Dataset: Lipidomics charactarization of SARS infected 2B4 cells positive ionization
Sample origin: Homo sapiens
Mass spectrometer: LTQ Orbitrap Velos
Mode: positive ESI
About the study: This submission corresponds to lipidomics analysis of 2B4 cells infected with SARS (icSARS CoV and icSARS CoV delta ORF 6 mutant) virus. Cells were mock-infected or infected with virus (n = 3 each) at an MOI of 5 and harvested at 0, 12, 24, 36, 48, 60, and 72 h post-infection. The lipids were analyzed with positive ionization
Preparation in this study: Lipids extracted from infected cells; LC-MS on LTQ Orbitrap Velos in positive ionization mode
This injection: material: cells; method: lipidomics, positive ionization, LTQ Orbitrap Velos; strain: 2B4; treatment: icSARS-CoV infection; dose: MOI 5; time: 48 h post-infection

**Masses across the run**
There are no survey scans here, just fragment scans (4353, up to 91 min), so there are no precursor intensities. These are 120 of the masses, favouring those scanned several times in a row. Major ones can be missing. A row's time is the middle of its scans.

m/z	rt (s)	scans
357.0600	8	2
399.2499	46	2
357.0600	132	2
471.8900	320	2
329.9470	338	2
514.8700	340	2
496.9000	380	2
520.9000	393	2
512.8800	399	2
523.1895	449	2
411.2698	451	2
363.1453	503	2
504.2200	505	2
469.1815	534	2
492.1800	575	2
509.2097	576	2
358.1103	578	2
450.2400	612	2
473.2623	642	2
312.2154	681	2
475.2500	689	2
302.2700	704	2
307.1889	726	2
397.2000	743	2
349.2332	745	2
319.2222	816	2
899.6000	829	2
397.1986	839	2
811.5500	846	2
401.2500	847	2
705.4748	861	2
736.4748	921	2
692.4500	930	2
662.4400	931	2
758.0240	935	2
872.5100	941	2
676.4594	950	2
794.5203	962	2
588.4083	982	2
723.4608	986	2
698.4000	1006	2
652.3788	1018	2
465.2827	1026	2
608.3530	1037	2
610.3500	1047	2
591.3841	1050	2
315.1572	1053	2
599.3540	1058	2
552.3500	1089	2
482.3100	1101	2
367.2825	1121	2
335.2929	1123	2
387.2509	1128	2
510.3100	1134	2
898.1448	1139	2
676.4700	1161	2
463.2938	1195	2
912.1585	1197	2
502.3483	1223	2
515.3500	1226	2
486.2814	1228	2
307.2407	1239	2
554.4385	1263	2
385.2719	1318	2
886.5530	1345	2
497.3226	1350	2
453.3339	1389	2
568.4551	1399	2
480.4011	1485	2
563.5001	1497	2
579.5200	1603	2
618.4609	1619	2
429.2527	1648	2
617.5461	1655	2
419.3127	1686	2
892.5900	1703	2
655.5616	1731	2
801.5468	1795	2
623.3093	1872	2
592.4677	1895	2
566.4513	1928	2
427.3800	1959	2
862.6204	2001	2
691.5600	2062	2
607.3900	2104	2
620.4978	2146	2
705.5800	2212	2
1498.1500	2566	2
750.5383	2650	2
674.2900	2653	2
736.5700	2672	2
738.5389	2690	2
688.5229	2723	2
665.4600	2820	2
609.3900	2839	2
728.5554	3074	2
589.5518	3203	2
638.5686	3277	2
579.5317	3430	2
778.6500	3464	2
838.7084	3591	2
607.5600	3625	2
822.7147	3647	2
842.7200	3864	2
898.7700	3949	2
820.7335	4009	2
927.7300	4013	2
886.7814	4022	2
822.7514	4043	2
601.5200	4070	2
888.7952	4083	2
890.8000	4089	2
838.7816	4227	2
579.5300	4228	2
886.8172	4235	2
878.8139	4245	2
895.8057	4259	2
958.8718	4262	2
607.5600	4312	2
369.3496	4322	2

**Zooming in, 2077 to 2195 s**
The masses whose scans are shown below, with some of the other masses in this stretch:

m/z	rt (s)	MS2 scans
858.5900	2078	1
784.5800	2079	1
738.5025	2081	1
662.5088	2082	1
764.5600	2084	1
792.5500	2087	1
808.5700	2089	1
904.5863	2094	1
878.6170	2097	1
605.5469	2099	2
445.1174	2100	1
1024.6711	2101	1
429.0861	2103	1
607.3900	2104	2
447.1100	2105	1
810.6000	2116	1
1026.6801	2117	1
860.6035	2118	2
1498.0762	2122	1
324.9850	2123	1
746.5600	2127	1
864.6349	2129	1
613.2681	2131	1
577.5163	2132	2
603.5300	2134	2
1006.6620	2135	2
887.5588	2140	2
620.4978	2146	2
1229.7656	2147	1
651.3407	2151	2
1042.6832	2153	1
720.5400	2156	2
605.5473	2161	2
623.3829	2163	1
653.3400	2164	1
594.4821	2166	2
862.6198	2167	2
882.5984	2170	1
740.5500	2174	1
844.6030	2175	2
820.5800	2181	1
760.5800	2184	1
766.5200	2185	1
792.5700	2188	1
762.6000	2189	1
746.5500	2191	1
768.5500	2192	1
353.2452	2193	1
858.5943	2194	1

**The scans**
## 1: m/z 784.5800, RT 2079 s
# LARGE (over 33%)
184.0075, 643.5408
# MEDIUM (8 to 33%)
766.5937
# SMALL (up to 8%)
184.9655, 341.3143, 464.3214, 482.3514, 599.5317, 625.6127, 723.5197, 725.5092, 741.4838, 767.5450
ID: Best ion formula, uncertain: C44H83NO8P+.

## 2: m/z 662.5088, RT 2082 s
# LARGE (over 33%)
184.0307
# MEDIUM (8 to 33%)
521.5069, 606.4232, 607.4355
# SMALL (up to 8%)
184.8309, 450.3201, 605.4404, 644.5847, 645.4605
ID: Best ion formula, uncertain: C36H73NO7P+. A better scan would help confirm this.

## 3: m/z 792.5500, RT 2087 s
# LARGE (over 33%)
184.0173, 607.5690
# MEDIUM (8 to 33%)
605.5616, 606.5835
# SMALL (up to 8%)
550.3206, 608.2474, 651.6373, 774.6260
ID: Best ion formula, uncertain: C45H79NO8P+. A better scan would help confirm this.

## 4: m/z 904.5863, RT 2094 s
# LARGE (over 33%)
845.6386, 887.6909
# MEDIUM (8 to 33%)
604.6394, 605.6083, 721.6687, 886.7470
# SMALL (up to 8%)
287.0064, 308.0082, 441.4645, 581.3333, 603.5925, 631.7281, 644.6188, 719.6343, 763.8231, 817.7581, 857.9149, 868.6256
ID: Best ion formula, uncertain: C47H87NO13P+. Much of the strong signal is not assigned to this ion.

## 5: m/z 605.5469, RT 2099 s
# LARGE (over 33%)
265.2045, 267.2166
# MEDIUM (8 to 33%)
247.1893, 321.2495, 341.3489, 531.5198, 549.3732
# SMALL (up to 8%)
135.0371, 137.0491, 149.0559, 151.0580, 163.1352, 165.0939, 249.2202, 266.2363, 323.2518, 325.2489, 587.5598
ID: Composition C39H73O4+; not identified further. A better scan would help confirm this.

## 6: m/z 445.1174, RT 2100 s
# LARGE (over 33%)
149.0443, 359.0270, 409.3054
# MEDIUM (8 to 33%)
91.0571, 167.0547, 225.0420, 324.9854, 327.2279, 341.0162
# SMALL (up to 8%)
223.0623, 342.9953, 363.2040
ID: Likely siloxane background ion.

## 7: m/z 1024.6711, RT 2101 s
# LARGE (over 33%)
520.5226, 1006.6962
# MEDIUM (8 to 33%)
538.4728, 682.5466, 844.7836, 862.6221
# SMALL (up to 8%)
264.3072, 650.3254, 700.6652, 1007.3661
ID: Precursor loses C6H10O5 to 862.6221. Best ion formula, uncertain: C52H98NO18+. A better scan would help confirm this. Much of the strong signal is not assigned to this ion.

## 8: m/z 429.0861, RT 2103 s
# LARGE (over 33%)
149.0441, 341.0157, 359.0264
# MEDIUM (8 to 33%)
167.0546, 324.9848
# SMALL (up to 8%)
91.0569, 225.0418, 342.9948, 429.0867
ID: Likely siloxane background ion.

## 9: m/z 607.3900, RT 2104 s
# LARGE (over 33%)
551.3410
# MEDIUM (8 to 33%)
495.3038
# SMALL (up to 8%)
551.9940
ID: Best ion formula, uncertain: C38H56O4P+. A better scan would help confirm this.

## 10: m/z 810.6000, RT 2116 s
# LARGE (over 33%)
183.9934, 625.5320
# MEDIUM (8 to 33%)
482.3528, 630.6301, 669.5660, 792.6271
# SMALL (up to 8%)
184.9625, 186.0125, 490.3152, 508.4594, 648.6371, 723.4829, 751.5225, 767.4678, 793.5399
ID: A weak lead: PC 38:4, C46H84NO8P, [M+H]+. A better scan would help confirm this.

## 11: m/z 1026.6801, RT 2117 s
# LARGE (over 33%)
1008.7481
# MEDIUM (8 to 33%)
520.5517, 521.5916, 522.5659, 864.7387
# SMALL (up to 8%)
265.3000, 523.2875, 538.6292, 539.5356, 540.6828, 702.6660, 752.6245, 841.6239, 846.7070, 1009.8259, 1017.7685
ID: Best ion formula, uncertain: C52H98NO18+. What was isolated is the M+2 isotope of that ion.

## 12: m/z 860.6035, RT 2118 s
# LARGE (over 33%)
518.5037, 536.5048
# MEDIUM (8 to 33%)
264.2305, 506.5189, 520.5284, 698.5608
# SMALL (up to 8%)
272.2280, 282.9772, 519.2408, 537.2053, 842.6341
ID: Ion C46H86NO13+, likely [M+H]+ of C46H85NO13; structure open.

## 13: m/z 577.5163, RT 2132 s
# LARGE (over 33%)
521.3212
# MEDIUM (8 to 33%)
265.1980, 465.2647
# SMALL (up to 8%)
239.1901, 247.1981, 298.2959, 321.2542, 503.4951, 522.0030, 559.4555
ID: Best ion formula, uncertain: C37H69O4+. A better scan would help confirm this. Much of the strong signal is not assigned to this ion.

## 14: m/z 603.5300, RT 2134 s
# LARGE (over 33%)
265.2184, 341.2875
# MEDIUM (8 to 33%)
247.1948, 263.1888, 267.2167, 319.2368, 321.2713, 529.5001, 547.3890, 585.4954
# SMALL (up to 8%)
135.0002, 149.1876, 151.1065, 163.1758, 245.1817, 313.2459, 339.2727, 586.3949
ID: Composition C39H71O4+; not identified further. A better scan would help confirm this.

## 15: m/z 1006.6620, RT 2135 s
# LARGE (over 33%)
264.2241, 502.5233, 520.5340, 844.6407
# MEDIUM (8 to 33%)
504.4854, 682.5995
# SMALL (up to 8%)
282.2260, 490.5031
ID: Composition C52H96NO17+; not identified further. A better scan would help confirm this. Much of the strong signal is not assigned to this ion.

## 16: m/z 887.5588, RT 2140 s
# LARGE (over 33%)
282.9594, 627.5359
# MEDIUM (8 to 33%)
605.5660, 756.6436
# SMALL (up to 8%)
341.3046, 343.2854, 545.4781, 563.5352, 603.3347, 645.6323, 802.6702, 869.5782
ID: Best ion formula, uncertain: C47H84O13P+. A better scan would help confirm this.

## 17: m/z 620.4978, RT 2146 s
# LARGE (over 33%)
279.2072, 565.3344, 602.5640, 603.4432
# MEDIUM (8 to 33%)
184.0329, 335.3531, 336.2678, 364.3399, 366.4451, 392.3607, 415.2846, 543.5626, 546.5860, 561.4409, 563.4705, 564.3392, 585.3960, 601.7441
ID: Best ion formula, uncertain: C34H71NO6P+.

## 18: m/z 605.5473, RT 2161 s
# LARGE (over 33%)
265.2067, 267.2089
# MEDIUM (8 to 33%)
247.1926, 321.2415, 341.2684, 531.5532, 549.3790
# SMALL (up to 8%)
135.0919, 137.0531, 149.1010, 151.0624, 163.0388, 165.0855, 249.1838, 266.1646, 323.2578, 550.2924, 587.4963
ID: Composition C39H73O4+; not identified further. A better scan would help confirm this.

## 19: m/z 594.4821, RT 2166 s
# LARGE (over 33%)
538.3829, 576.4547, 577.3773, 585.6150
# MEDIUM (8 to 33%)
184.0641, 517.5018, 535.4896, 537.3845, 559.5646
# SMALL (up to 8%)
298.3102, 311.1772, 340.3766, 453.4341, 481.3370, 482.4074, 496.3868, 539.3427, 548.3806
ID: Composition C32H69NO6P+; not identified further. A better scan would help confirm this.

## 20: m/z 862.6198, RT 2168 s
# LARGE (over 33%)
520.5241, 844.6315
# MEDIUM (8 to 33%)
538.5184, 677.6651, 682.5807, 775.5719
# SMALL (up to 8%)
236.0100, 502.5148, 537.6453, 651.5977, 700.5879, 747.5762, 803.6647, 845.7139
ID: Precursor loses C12H20O10 to 538.5184. Best ion formula, uncertain: C46H88NO13+. A better scan would help confirm this. Much of the strong signal is not assigned to this ion.

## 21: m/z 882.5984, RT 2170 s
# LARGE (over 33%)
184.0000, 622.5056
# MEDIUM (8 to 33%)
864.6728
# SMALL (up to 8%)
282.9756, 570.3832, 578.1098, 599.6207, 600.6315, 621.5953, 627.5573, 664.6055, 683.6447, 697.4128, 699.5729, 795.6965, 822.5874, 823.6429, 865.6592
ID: A weak lead: PC 44:10, C52H84NO8P, [M+H]+. A better scan would help confirm this.

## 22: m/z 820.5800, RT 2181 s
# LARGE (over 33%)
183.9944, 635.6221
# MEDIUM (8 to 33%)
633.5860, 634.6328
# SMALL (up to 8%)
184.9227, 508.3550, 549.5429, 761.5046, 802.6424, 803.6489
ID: Best ion formula, uncertain: C47H83NO8P+.

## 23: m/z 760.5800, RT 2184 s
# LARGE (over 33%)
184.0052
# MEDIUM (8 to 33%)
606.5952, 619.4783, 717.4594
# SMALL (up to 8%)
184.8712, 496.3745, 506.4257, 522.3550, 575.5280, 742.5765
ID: Best ion formula, uncertain: C42H83NO8P+. A better scan would help confirm this. Much of the strong signal is not assigned to this ion.

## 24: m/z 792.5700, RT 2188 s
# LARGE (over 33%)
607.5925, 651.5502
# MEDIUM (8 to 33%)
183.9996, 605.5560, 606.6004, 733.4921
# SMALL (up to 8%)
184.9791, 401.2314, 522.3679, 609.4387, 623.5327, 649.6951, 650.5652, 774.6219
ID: Precursor loses C2H8NO4P to 651.5502. Best ion formula, uncertain: C42H83NO10P+.

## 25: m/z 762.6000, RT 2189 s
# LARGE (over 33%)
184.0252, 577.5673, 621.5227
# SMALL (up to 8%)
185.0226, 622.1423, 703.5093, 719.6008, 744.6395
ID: Best ion formula, uncertain: C42H85NO8P+. A better scan would help confirm this.

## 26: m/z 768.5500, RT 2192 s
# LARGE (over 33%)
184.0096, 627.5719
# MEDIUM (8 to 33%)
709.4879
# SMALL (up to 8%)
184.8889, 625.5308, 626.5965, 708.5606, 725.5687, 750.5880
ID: Best ion formula, uncertain: C43H79NO8P+.

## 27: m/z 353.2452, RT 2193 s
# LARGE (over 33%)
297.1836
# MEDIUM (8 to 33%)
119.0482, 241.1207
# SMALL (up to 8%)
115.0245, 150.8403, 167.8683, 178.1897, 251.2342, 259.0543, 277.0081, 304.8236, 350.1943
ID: Precursor loses C4H8 to 297.1836. Best ion formula, uncertain: C24H33O2+. A better scan would help confirm this.

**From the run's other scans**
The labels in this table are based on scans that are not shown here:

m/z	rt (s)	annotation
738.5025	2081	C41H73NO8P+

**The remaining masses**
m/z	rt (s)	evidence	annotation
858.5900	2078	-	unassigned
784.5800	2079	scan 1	tentatively C44H83NO8P+
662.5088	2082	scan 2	tentatively C36H73NO7P+
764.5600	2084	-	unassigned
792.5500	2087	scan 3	tentatively C45H79NO8P+
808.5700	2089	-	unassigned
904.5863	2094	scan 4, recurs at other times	tentatively C47H87NO13P+ (the spectrum may be mixed) (perhaps background, or a peak's tail)
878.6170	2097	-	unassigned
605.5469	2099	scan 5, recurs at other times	probably C39H73O4+ (perhaps background, or a peak's tail)
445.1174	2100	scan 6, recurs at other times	probably a siloxane background ion (perhaps background, or a peak's tail)
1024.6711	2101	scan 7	tentatively C52H98NO18+ (the spectrum may be mixed)
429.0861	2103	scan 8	probably a siloxane background ion
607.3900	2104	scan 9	tentatively C38H56O4P+
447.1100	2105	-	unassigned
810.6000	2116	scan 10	tentatively PC 38:4, C46H84NO8P [M+H]+
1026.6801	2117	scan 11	perhaps an isotope peak of C52H98NO18+
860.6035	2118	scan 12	probably C46H85NO13 [M+H]+
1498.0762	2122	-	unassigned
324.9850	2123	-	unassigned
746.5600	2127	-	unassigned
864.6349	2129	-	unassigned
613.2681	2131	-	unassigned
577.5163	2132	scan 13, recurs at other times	tentatively C37H69O4+ (the spectrum may be mixed) (perhaps background, or a peak's tail)
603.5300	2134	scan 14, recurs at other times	probably C39H71O4+ (perhaps background, or a peak's tail)
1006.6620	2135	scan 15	probably C52H96NO17+ (the spectrum may be mixed)
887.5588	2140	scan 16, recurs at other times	tentatively C47H84O13P+ (perhaps background, or a peak's tail)
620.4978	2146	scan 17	tentatively C34H71NO6P+
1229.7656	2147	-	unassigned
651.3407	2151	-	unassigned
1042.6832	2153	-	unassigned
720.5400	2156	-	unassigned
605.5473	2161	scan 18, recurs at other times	probably C39H73O4+ (perhaps background, or a peak's tail)
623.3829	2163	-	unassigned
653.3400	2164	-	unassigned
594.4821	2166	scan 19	probably C32H69NO6P+
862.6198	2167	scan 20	tentatively C46H88NO13+ (the spectrum may be mixed)
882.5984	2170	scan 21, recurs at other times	tentatively PC 44:10, C52H84NO8P [M+H]+ (perhaps background, or a peak's tail)
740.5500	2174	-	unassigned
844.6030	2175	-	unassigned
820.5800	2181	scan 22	tentatively C47H83NO8P+
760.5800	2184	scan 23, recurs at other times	tentatively C42H83NO8P+ (the spectrum may be mixed) (perhaps background, or a peak's tail)
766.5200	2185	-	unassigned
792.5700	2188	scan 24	tentatively C42H83NO10P+
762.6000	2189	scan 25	tentatively C42H85NO8P+
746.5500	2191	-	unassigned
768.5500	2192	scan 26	tentatively C43H79NO8P+
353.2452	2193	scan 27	tentatively C24H33O2+
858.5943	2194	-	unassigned